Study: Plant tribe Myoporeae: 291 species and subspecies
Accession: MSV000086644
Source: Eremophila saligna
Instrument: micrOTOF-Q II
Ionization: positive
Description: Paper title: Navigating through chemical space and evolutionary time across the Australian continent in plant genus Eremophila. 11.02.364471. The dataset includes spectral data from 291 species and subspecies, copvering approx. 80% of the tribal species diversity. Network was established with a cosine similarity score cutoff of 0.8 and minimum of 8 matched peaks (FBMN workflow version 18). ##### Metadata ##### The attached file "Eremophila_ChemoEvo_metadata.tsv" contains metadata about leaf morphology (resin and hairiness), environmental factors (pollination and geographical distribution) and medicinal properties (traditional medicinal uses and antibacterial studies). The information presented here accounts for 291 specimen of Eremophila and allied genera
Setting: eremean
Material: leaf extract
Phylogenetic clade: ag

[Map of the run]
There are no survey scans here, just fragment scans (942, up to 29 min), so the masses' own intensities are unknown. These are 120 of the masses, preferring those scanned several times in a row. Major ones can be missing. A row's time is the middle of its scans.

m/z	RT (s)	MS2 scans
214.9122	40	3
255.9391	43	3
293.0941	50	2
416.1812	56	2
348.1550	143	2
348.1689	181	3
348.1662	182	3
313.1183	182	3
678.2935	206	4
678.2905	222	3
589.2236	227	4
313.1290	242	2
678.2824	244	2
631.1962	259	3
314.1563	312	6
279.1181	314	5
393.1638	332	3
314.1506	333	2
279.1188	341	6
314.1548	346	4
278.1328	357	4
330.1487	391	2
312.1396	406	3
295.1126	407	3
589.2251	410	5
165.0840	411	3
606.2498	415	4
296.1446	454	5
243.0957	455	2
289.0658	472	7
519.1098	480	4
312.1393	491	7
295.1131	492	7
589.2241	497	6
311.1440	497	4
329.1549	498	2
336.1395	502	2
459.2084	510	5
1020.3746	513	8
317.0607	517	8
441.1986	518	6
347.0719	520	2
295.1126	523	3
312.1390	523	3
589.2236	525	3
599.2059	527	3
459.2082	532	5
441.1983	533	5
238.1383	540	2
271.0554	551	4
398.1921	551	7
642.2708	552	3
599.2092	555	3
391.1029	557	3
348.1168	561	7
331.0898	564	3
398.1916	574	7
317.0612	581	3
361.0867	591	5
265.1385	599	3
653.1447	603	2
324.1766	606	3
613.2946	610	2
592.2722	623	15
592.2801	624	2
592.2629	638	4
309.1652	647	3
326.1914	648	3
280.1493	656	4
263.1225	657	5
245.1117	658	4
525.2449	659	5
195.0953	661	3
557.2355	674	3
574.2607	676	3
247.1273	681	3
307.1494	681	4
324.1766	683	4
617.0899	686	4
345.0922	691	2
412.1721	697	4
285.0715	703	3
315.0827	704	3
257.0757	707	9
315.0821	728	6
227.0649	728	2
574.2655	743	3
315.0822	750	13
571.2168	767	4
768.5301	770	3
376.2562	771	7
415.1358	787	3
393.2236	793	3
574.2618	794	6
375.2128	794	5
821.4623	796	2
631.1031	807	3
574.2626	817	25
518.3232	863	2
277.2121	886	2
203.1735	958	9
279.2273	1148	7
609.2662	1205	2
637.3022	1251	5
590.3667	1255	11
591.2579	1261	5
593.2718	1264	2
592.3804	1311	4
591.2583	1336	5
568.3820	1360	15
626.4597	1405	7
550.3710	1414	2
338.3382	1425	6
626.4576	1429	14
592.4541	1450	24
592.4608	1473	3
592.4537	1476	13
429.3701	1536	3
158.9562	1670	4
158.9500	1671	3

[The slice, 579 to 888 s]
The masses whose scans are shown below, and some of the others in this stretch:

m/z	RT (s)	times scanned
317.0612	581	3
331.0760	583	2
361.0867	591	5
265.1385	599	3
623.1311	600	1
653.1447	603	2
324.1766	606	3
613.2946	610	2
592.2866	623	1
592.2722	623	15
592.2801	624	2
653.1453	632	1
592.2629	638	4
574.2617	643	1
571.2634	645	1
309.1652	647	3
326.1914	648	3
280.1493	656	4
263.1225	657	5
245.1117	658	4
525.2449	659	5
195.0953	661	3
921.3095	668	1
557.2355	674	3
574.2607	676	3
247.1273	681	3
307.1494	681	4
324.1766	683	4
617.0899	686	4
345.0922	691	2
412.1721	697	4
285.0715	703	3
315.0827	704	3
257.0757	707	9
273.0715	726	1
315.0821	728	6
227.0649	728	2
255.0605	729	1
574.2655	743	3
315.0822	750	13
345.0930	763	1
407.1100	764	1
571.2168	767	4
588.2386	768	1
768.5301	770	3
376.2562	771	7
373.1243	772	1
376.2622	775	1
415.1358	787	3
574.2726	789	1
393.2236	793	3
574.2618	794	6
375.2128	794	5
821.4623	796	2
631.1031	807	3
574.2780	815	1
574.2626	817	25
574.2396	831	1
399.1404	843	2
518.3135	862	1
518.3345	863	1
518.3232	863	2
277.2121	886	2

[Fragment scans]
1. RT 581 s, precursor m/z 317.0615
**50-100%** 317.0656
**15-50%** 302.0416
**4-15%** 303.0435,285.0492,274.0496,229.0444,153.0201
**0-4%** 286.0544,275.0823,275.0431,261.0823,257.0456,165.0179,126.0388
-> Ion formula probably C16H13O7+.
Peak assignments:
- 165.0179 = C8H5O4+ (loss of C8H8O3)
- 257.0456 = C14H9O5+ (loss of C2H4O2)
- 317.0656 = C16H13O7+ (precursor)

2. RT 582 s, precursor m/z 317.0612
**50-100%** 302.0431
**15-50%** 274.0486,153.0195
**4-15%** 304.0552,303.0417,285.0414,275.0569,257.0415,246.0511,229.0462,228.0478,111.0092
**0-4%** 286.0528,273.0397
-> Ion formula probably C16H13O7+.
Peak assignments:
- 111.0092 = C5H3O3+
- 153.0195 = C7H5O4+ (loss of C9H8O3)
- 257.0415 = C14H9O5+ (loss of C2H4O2)
- 275.0569 = C14H11O6+ (loss of C2H2O)
- 285.0414 = C15H9O6+ (loss of CH4O)

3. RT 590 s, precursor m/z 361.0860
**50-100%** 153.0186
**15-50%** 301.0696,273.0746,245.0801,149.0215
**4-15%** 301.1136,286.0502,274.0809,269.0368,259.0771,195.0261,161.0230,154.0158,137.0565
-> Likely COc1ccc(C2Oc3cc(O)cc(O)c3C(=O)C2OC(C)=O)cc1O or a close isomer (C18H16O8, [M+H]+). Class: Flavonoids.
Chance of each structure for C18H16O8 [M+H]+:
- COc1ccc(C2Oc3cc(O)cc(O)c3C(=O)C2OC(C)=O)cc1O (0.25)
- COc1cc(C2Oc3cc(O)cc(O)c3C(=O)C2OC(C)=O)ccc1O (0.15)
- none of these (0.60)
Peak assignments:
- 149.0215 = C8H5O3+
- 153.0186 = C7H5O4+
- 161.0230 = C9H5O3+
- 245.0801 = C14H13O4+ (loss of C4H4O4)
- 273.0746 = C15H13O5+ (loss of C3H4O3)
- 301.0696 = C16H13O6+ (loss of C2H4O2)

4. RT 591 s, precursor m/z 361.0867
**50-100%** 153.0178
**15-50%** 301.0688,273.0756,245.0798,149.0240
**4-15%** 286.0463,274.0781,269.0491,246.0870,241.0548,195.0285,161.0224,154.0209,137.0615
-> Likely COc1ccc(C2Oc3cc(O)cc(O)c3C(=O)C2OC(C)=O)cc1O or a close isomer (C18H16O8, [M+H]+). Class: Flavonoids. A better scan would help confirm this.
Chance of each structure for C18H16O8 [M+H]+:
- COc1ccc(C2Oc3cc(O)cc(O)c3C(=O)C2OC(C)=O)cc1O (0.23)
- COc1cc(C2Oc3cc(O)cc(O)c3C(=O)C2OC(C)=O)ccc1O (0.14)
- none of these (0.63)
Peak assignments:
- 149.0240 = C8H5O3+
- 153.0178 = C7H5O4+
- 161.0224 = C9H5O3+
- 195.0285 = C9H7O5+ (loss of C9H10O3)
- 245.0798 = C14H13O4+ (loss of C4H4O4)
- 273.0756 = C15H13O5+ (loss of C3H4O3)
- 301.0688 = C16H13O6+ (loss of C2H4O2)

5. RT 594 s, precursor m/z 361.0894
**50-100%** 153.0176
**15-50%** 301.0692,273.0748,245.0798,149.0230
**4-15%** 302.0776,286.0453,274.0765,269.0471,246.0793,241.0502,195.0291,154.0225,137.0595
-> Likely COc1ccc(C2Oc3cc(O)cc(O)c3C(=O)C2OC(C)=O)cc1O or a close isomer (C18H16O8, [M+H]+).
Chance of each structure for C18H16O8 [M+H]+:
- COc1ccc(C2Oc3cc(O)cc(O)c3C(=O)C2OC(C)=O)cc1O (0.25)
- COc1cc(C2Oc3cc(O)cc(O)c3C(=O)C2OC(C)=O)ccc1O (0.15)
- none of these (0.60)
Peak assignments:
- 137.0595 = C8H9O2+
- 149.0230 = C8H5O3+
- 153.0176 = C7H5O4+
- 195.0291 = C9H7O5+ (loss of C9H10O3)
- 241.0502 = C14H9O4+ (loss of C4H8O4)
- 245.0798 = C14H13O4+ (loss of C4H4O4)
- 269.0471 = C15H9O5+ (loss of C3H8O3)
- 273.0748 = C15H13O5+ (loss of C3H4O3)
- 301.0692 = C16H13O6+ (loss of C2H4O2)

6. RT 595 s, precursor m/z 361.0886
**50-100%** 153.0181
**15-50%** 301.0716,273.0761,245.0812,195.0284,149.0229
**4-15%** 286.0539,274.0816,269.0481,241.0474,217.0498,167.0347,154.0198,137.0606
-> Likely COc1ccc(C2Oc3cc(O)cc(O)c3C(=O)C2OC(C)=O)cc1O or a close isomer (C18H16O8, [M+H]+). Class: Flavonoids.
Chance of each structure for C18H16O8 [M+H]+:
- COc1ccc(C2Oc3cc(O)cc(O)c3C(=O)C2OC(C)=O)cc1O (0.25)
- COc1cc(C2Oc3cc(O)cc(O)c3C(=O)C2OC(C)=O)ccc1O (0.15)
- none of these (0.60)
Peak assignments:
- 137.0606 = C8H9O2+
- 149.0229 = C8H5O3+
- 153.0181 = C7H5O4+
- 167.0347 = C8H7O4+ (loss of C10H10O4)
- 195.0284 = C9H7O5+ (loss of C9H10O3)
- 217.0498 = C12H9O4+ (loss of C6H8O4)
- 241.0474 = C14H9O4+ (loss of C4H8O4)
- 245.0812 = C14H13O4+ (loss of C4H4O4)
- 273.0761 = C15H13O5+ (loss of C3H4O3)
- 301.0716 = C16H13O6+ (loss of C2H4O2)

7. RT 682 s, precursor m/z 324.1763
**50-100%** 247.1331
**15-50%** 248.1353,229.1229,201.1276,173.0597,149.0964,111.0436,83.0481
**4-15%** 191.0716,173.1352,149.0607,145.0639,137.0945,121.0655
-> C17H26NO5+; most likely C17H22O5 as [M+NH4]+. No structure assigned.
Peak assignments:
- 83.0481 = C5H7O+
- 111.0436 = C6H7O2+
- 121.0655 = C8H9O+
- 137.0945 = C9H13O+ (loss of C8H13NO4)
- 145.0639 = C10H9O+ (loss of C7H17NO4)
- 149.0607 = C9H9O2+ (loss of C8H17NO3)
- 149.0964 = C10H13O+ (loss of C7H13NO4)
- 173.0597 = C11H9O2+
- 191.0716 = C11H11O3+ (loss of C6H15NO2)
- 201.1276 = C14H17O+ (loss of C3H9NO4)
- 229.1229 = C15H17O2+
- 247.1331 = C15H19O3+ (loss of C2H7NO2)

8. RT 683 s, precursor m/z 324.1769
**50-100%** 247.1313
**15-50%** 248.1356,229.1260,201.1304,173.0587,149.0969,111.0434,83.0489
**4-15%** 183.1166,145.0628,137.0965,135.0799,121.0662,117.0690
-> C17H26NO5+; most likely C17H22O5 as [M+NH4]+. No structure assigned.
Peak assignments:
- 83.0489 = C5H7O+
- 111.0434 = C6H7O2+
- 117.0690 = C9H9+
- 121.0662 = C8H9O+
- 135.0799 = C9H11O+ (loss of C8H15NO4)
- 137.0965 = C9H13O+ (loss of C8H13NO4)
- 145.0628 = C10H9O+ (loss of C7H17NO4)
- 149.0969 = C10H13O+ (loss of C7H13NO4)
- 173.0587 = C11H9O2+
- 183.1166 = C14H15+
- 247.1313 = C15H19O3+ (loss of C2H7NO2)

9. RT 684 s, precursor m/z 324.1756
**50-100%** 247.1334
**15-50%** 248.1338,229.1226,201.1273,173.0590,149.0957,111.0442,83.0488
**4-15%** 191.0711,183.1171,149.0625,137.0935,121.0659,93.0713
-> C17H26NO5+; most likely C17H22O5 as [M+NH4]+. No structure assigned.
Peak assignments:
- 83.0488 = C5H7O+
- 93.0713 = C7H9+
- 111.0442 = C6H7O2+
- 121.0659 = C8H9O+
- 149.0957 = C10H13O+ (loss of C7H13NO4)
- 173.0590 = C11H9O2+
- 183.1171 = C14H15+
- 191.0711 = C11H11O3+ (loss of C6H15NO2)
- 201.1273 = C14H17O+ (loss of C3H9NO4)
- 229.1226 = C15H17O2+
- 247.1334 = C15H19O3+ (loss of C2H7NO2)

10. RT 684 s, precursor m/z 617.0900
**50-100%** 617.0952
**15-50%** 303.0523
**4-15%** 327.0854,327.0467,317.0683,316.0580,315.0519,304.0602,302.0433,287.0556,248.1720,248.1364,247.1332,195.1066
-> C31H21O14+; most likely C31H20O14 as [M+H]+. No structure assigned. Class: Flavonoids.
Chance of each structure for C31H20O14 [M+H]+:
- O=c1c(O)c(-c2ccc(O)c(OCOc3cc(-c4oc5cc(O)cc(O)c5c(=O)c4O)ccc3O)c2)oc2cc(O)cc(O)c12 (0.18)
- COc1cc(-c2oc3cc(O)cc(O)c3c(=O)c2O)ccc1OOc1ccc(-c2oc3cc(O)cc(O)c3c(=O)c2O)cc1O (in silico) (0.04)
- none of these (0.78)
Peak assignments:
- 287.0556 = C15H11O6+
- 617.0952 = C31H21O14+ (precursor)

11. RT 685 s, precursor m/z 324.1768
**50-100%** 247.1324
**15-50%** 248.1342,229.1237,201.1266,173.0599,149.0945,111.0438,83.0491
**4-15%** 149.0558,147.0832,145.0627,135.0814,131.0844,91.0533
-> C17H26NO5+; most likely C17H22O5 as [M+NH4]+. No structure assigned.
Peak assignments:
- 83.0491 = C5H7O+
- 91.0533 = C7H7+
- 111.0438 = C6H7O2+
- 131.0844 = C10H11+ (loss of C7H15NO5)
- 135.0814 = C9H11O+ (loss of C8H15NO4)
- 149.0945 = C10H13O+ (loss of C7H13NO4)
- 173.0599 = C11H9O2+
- 201.1266 = C14H17O+ (loss of C3H9NO4)
- 229.1237 = C15H17O2+
- 247.1324 = C15H19O3+ (loss of C2H7NO2)

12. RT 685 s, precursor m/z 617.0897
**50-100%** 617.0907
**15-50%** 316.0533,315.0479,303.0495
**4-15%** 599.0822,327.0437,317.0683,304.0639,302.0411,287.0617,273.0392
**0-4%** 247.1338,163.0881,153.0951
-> C31H21O14+; most likely C31H20O14 as [M+H]+. No structure assigned. Class: Flavonoids.
Chance of each structure for C31H20O14 [M+H]+:
- O=c1c(O)c(-c2ccc(O)c(OCOc3cc(-c4oc5cc(O)cc(O)c5c(=O)c4O)ccc3O)c2)oc2cc(O)cc(O)c12 (0.18)
- COc1cc(-c2oc3cc(O)cc(O)c3c(=O)c2O)ccc1OOc1ccc(-c2oc3cc(O)cc(O)c3c(=O)c2O)cc1O (in silico) (0.04)
- none of these (0.78)
Peak assignments:
- 273.0392 = C14H9O6+
- 303.0495 = C15H11O7+
- 315.0479 = C16H11O7+
- 599.0822 = C31H19O13+ (loss of H2O)
- 617.0907 = C31H21O14+ (precursor)

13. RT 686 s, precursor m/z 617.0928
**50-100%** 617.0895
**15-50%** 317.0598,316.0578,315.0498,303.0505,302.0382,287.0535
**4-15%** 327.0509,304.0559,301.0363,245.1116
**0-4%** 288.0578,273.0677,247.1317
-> Ion formula probably C31H21O14+. Class: Flavonoids.
Peak assignments:
- 287.0535 = C15H11O6+
- 303.0505 = C15H11O7+
- 315.0498 = C16H11O7+
- 327.0509 = C17H11O7+
- 617.0895 = C31H21O14+ (precursor)

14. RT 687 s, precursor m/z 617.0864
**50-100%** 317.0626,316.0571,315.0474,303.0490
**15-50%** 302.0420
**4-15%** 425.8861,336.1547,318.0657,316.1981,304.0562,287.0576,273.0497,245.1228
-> C31H21O14+; most likely C31H20O14 as [M+H]+. No structure assigned. Class: Flavonoids. A better scan would help confirm this.
Chance of each structure for C31H20O14 [M+H]+:
- O=c1c(O)c(-c2ccc(O)c(OCOc3cc(-c4oc5cc(O)cc(O)c5c(=O)c4O)ccc3O)c2)oc2cc(O)cc(O)c12 (0.13)
- COc1cc(-c2oc3cc(O)cc(O)c3c(=O)c2O)ccc1OOc1ccc(-c2oc3cc(O)cc(O)c3c(=O)c2O)cc1O (in silico) (0.03)
- none of these (0.84)
Peak assignments:
- 303.0490 = C15H11O7+

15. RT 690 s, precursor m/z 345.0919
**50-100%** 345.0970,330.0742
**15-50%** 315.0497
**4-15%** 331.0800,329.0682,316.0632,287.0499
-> Tentatively Pachypodol, COc1cc(O)c2c(=O)c(OC)c(-c3ccc(O)c(OC)c3)oc2c1 (C18H16O7, [M+H]+). Class: Flavonoids.
Chance of each structure for C18H16O7 [M+H]+:
- Pachypodol, COc1cc(O)c2c(=O)c(OC)c(-c3ccc(O)c(OC)c3)oc2c1 (0.51)
- Ayanin, COc1cc(O)c2c(=O)c(OC)c(-c3ccc(OC)c(O)c3)oc2c1 (0.11)
- none of these (0.38)
Peak assignments:
- 315.0497 = C16H11O7+ (loss of C2H6)
- 329.0682 = C17H13O7+ (loss of CH4)
- 345.0970 = C18H17O7+ (precursor)

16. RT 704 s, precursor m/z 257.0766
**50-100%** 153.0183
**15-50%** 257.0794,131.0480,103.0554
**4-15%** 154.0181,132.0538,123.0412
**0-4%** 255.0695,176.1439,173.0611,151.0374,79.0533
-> C15H13O4+; most likely C15H12O4 as [M+H]+. No structure assigned.
Chance of each structure for C15H12O4 [M+H]+:
- O=C1CC(=C2C=CCC=C2)Oc2cc(O)cc(O)c21 (in silico) (0.12)
- O=C1C=C(O)CC(=O)C1=C(O)C=Cc1ccccc1 (in silico) (0.08)
- none of these (0.80)
Peak assignments:
- 103.0554 = C8H7+ (loss of C7H6O4)
- 131.0480 = C9H7O+ (loss of C6H6O3)
- 153.0183 = C7H5O4+ (loss of C8H8)
- 257.0794 = C15H13O4+ (precursor)

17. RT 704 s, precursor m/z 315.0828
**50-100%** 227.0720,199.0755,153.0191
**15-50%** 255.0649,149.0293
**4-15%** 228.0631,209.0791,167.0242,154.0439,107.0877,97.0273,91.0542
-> Likely CC(=O)OC1C(=O)c2c(O)cc(O)cc2OC1c1ccccc1 (C17H14O6, [M+H]+).
Chance of each structure for C17H14O6 [M+H]+:
- CC(=O)OC1C(=O)c2c(O)cc(O)cc2OC1c1ccccc1 (0.82)
- none of these (0.18)
Peak assignments:
- 91.0542 = C7H7+ benzyl/tropylium
- 97.0273 = C5H5O2+
- 153.0191 = C7H5O4+ (loss of C10H10O2)
- 199.0755 = C13H11O2+ (loss of C4H4O4)
- 227.0720 = C14H11O3+ (loss of C3H4O3)
- 255.0649 = C15H11O4+ (loss of C2H4O2)

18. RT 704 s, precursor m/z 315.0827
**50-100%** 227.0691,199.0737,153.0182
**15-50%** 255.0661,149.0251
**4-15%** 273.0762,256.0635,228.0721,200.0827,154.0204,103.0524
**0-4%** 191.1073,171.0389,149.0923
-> Likely CC(=O)OC1C(=O)c2c(O)cc(O)cc2OC1c1ccccc1 (C17H14O6, [M+H]+). Class: Flavonoids.
Chance of each structure for C17H14O6 [M+H]+:
- CC(=O)OC1C(=O)c2c(O)cc(O)cc2OC1c1ccccc1 (0.85)
- none of these (0.15)
Peak assignments:
- 103.0524 = C8H7+
- 149.0251 = C8H5O3+ (loss of C9H10O3)
- 153.0182 = C7H5O4+ (loss of C10H10O2)
- 199.0737 = C13H11O2+ (loss of C4H4O4)
- 227.0691 = C14H11O3+ (loss of C3H4O3)
- 255.0661 = C15H11O4+ (loss of C2H4O2)
- 273.0762 = C15H13O5+ (loss of C2H2O)

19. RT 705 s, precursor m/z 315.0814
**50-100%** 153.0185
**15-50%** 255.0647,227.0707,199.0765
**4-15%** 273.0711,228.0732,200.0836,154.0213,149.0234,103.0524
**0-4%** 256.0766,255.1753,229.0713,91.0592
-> Likely CC(=O)OC1C(=O)c2c(O)cc(O)cc2OC1c1ccccc1 (C17H14O6, [M+H]+). Class: Flavonoids.
Chance of each structure for C17H14O6 [M+H]+:
- CC(=O)OC1C(=O)c2c(O)cc(O)cc2OC1c1ccccc1 (0.86)
- none of these (0.14)
Peak assignments:
- 103.0524 = C8H7+
- 149.0234 = C8H5O3+ (loss of C9H10O3)
- 153.0185 = C7H5O4+ (loss of C10H10O2)
- 199.0765 = C13H11O2+ (loss of C4H4O4)
- 227.0707 = C14H11O3+ (loss of C3H4O3)
- 255.0647 = C15H11O4+ (loss of C2H4O2)

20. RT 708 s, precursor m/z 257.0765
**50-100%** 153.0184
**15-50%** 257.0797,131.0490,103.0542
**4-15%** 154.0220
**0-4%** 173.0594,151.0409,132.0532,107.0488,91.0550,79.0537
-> C15H13O4+; most likely C15H12O4 as [M+H]+. No structure assigned.
Chance of each structure for C15H12O4 [M+H]+:
- O=C1CC(=C2C=CCC=C2)Oc2cc(O)cc(O)c21 (in silico) (0.12)
- O=C1C=C(O)CC(=O)C1=C(O)C=Cc1ccccc1 (in silico) (0.08)
- none of these (0.80)
Peak assignments:
- 103.0542 = C8H7+ (loss of C7H6O4)
- 131.0490 = C9H7O+ (loss of C6H6O3)
- 153.0184 = C7H5O4+ (loss of C8H8)
- 257.0797 = C15H13O4+ (precursor)

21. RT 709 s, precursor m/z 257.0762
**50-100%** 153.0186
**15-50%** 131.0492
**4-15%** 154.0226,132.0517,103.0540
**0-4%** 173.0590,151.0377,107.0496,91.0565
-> Tentatively Pinocembrin, O=C1CC(c2ccccc2)Oc2cc(O)cc(O)c21 or a related isomer (C15H12O4, [M+H]+).
Chance of each structure for C15H12O4 [M+H]+:
- Pinocembrin, O=C1CC(c2ccccc2)Oc2cc(O)cc(O)c21 (0.14)
- none of these (0.86)
Peak assignments:
- 103.0540 = C8H7+ (loss of C7H6O4)
- 131.0492 = C9H7O+ (loss of C6H6O3)
- 153.0186 = C7H5O4+ (loss of C8H8)

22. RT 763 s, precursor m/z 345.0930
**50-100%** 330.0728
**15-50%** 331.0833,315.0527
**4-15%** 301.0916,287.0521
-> Ion formula probably C18H17O7+. A better scan would help confirm this.
Chance of each structure for C18H16O7 [M+H]+:
- Eupatilin, COc1ccc(-c2cc(=O)c3c(O)c(OC)c(O)cc3o2)cc1OC (0.14)
- none of these (0.86)
Peak assignments:
- 287.0521 = C15H11O6+ (loss of C3H6O)
- 315.0527 = C16H11O7+ (loss of C2H6)
- 331.0833 = C17H15O7+ (loss of CH2)

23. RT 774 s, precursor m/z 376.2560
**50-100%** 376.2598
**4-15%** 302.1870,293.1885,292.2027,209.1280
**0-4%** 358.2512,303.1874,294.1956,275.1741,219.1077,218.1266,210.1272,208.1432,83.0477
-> Ion formula probably C21H34N3O3+.
Chance of each structure for C21H33N3O3 [M+H]+:
- CC(C)(C)C(=O)Nc1cc(NC(=O)C(C)(C)C)cc(NC(=O)C(C)(C)C)c1 (0.43)
- CC(C)CC(=O)Nc1cc(NC(=O)C(C)(C)C)cc(NC(=O)C(C)(C)C)c1 (0.04)
- none of these (0.53)
Peak assignments:
- 208.1432 = C11H18N3O+ (loss of C10H16O2)
- 209.1280 = C11H17N2O2+ (loss of C10H17NO)
- 218.1266 = C12H16N3O+ (loss of C9H18O2)
- 275.1741 = C16H23N2O2+ (loss of C5H11NO)
- 294.1956 = C19H24N3+
- 302.1870 = C17H24N3O2+ (loss of C4H10O)
- 358.2512 = C21H32N3O2+ (loss of H2O)
- 376.2598 = C21H34N3O3+ (precursor)

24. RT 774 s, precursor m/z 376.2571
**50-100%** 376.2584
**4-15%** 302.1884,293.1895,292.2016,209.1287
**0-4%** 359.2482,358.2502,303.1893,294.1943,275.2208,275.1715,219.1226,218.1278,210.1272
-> Tentatively CC(C)(C)C(=O)Nc1cc(NC(=O)C(C)(C)C)cc(NC(=O)C(C)(C)C)c1 (C21H33N3O3, [M+H]+). Class: Benzene and substituted derivatives. A better scan would help confirm this.
Chance of each structure for C21H33N3O3 [M+H]+:
- CC(C)(C)C(=O)Nc1cc(NC(=O)C(C)(C)C)cc(NC(=O)C(C)(C)C)c1 (0.65)
- none of these (0.35)
Peak assignments:
- 209.1287 = C11H17N2O2+ (loss of C10H17NO)
- 218.1278 = C12H16N3O+ (loss of C9H18O2)
- 292.2016 = C16H26N3O2+ (loss of C5H8O)
- 302.1884 = C17H24N3O2+ (loss of C4H10O)
- 358.2502 = C21H32N3O2+ (loss of H2O)
- 376.2584 = C21H34N3O3+ (precursor)

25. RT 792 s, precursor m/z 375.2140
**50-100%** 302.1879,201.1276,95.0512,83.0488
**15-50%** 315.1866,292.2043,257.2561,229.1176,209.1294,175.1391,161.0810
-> Ion formula probably C22H31O5+. Possibly formed in the source.
Peak assignments:
- 83.0488 = C5H7O+
- 161.0810 = C7H13O4+
- 201.1276 = C14H17O+ (loss of C8H14O4)

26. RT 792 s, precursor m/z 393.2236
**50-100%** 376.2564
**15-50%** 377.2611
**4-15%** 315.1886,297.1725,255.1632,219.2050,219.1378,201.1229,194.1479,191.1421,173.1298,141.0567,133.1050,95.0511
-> Composition C22H33O6+; not identified further. A better scan would help confirm this. Much of the strong signal is not assigned to this ion.

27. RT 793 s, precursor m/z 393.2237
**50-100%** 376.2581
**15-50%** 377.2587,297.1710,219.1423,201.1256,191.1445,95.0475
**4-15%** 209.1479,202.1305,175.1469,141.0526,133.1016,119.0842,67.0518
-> C22H33O6+; most likely C22H32O6 as [M+H]+. No structure assigned. Much of the strong signal is not assigned to this ion.

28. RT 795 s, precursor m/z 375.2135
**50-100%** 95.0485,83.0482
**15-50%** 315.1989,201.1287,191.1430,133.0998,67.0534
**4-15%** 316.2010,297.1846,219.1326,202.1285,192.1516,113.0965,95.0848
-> Ion formula probably C22H31O5+.
Peak assignments:
- 67.0534 = C5H7+
- 83.0482 = C5H7O+
- 95.0485 = C6H7O+
- 95.0848 = C7H11+
- 113.0965 = C7H13O+
- 133.0998 = C10H13+
- 191.1430 = C13H19O+ (loss of C9H12O4)
- 201.1287 = C14H17O+ (loss of C8H14O4)
- 297.1846 = C20H25O2+ (loss of C2H6O3)

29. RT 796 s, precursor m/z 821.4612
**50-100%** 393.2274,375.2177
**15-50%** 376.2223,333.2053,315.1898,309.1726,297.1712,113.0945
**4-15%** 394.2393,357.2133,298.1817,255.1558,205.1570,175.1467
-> Ion formula probably C44H69O14+.
Peak assignments:
- 113.0945 = C7H13O+
- 175.1467 = C13H19+
- 205.1570 = C14H21O+
- 255.1558 = C14H23O4+
- 297.1712 = C16H25O5+
- 309.1726 = C17H25O5+
- 333.2053 = C20H29O4+
- 357.2133 = C15H33O9+
- 375.2177 = C22H31O5+
- 393.2274 = C22H33O6+

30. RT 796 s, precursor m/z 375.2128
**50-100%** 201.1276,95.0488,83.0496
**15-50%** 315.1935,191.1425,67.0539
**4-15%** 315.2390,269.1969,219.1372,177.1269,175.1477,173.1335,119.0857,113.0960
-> Tentatively Forskolin, C=CC1(C)CC(=O)C2(O)C(C)(O1)C(OC(C)=O)C(O)C1C(C)(C)CCC(O)C12C or a related isomer (C22H34O7, [M+H-2H2O]+). Class: Prenol lipids.
Chance of each structure:
- Forskolin, C=CC1(C)CC(=O)C2(O)C(C)(O1)C(OC(C)=O)C(O)C1C(C)(C)CCC(O)C12C as [M+H-2H2O]+ (0.36)
- C=CC1(C)CC(=O)C2(O)C(C)(O1)C(OC(C)=O)C=C1C(C)(C)CCC(O)C12C as [M+H-H2O]+ (0.14)
- Isoforskolin, C=CC1(C)CC(=O)C2(O)C(C)(O1)C(O)C(OC(C)=O)C1C(C)(C)CCC(O)C12C as [M+H-2H2O]+ (0.11)
- none of these (0.39)
Peak assignments:
- 67.0539 = C5H7+
- 83.0496 = C5H7O+
- 95.0488 = C6H7O+
- 113.0960 = C7H13O+
- 119.0857 = C9H11+
- 173.1335 = C13H17+
- 175.1477 = C13H19+
- 177.1269 = C12H17O+ (loss of C10H14O4)
- 191.1425 = C13H19O+ (loss of C9H12O4)
- 201.1276 = C14H17O+ (loss of C8H14O4)
- 219.1372 = C14H19O2+ (loss of C8H12O3)
- 315.1935 = C20H27O3+ (loss of C2H4O2)

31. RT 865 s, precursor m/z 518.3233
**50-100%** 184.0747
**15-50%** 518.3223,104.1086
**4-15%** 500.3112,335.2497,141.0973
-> C26H49NO7P+; most likely C26H48NO7P as [M+H]+. No structure assigned.
Peak assignments:
- 104.1086 = C5H14NO+
- 500.3112 = C26H47NO6P+ (loss of H2O)
- 518.3223 = C26H49NO7P+ (precursor)

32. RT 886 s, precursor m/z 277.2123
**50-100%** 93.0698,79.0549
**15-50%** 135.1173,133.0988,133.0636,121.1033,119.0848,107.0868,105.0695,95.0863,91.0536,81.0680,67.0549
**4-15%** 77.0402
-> Ion formula probably C16H30NaO2+. A better scan would help confirm this.
Peak assignments:
- 67.0549 = C5H7+
- 77.0402 = C6H5+
- 79.0549 = C6H7+
- 93.0698 = C7H9+
- 95.0863 = C7H11+ (loss of C9H19NaO2)
- 105.0695 = C8H9+
- 107.0868 = C8H11+
- 135.1173 = C10H15+

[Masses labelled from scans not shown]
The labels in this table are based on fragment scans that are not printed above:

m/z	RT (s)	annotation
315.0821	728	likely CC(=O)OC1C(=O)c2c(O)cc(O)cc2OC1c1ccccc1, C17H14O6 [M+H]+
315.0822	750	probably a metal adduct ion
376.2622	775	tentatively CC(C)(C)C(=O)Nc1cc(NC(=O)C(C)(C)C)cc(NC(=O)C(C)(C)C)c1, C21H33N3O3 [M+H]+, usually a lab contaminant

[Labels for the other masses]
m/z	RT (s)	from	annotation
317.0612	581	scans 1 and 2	tentatively C16H13O7+
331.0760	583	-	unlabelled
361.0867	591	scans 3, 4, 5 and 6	likely COc1ccc(C2Oc3cc(O)cc(O)c3C(=O)C2OC(C)=O)cc1O or an isomer, C18H16O8 [M+H]+
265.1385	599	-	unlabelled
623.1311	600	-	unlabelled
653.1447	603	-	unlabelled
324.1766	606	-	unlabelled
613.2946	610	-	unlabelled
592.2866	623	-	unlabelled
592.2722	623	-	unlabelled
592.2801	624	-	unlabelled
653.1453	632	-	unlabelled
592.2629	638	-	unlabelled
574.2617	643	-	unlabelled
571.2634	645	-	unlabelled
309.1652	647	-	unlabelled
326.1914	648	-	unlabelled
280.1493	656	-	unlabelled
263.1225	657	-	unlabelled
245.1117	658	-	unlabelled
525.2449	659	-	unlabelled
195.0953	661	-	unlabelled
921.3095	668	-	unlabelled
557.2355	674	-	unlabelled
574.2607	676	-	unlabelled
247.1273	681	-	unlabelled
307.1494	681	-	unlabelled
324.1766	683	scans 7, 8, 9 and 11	probably C17H22O5 [M+NH4]+
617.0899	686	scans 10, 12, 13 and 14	probably C31H20O14 [M+H]+
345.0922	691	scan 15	tentatively Pachypodol, C18H16O7 [M+H]+
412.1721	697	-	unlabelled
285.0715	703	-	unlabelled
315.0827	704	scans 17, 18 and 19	likely CC(=O)OC1C(=O)c2c(O)cc(O)cc2OC1c1ccccc1, C17H14O6 [M+H]+
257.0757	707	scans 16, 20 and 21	tentatively Pinocembrin or an isomer, C15H12O4 [M+H]+
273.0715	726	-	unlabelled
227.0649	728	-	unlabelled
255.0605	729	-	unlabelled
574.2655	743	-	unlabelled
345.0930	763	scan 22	tentatively C18H17O7+
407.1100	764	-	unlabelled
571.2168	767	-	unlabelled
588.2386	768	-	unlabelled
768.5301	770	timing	probably [2M+NH4]+ of the molecule that gives 376.2562 (C21H33N3O3), usually a lab contaminant
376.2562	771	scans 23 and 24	tentatively CC(C)(C)C(=O)Nc1cc(NC(=O)C(C)(C)C)cc(NC(=O)C(C)(C)C)c1, C21H33N3O3 [M+H]+, usually a lab contaminant
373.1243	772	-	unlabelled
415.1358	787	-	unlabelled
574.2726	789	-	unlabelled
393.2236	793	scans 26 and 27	probably C22H32O6 [M+H]+ (the spectrum may be mixed)
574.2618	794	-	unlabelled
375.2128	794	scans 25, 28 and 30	tentatively Forskolin or an isomer, C22H34O7 [M+H-2H2O]+
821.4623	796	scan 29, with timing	probably [2M+H]+ of the molecule that gives 375.2128 (tentatively Forskolin or an isomer)
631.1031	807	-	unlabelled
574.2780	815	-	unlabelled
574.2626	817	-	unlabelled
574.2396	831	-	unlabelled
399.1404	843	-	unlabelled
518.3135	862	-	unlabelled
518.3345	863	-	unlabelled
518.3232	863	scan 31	probably C26H48NO7P [M+H]+
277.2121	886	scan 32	tentatively C16H30NaO2+

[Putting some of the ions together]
- At 771 s, 2 masses probably come from one molecule, tentatively CC(C)(C)C(=O)Nc1cc(NC(=O)C(C)(C)C)cc(NC(=O)C(C)(C)C)c1 (C21H33N3O3), usually a lab contaminant: 376.2562 [M+H]+ and 768.5301 [2M+NH4]+.
- At 794 s, 2 masses probably come from one molecule, tentatively Forskolin or an isomer (C22H34O7): 375.2128 [M+H-2H2O]+ and 821.4623 [2M+H]+.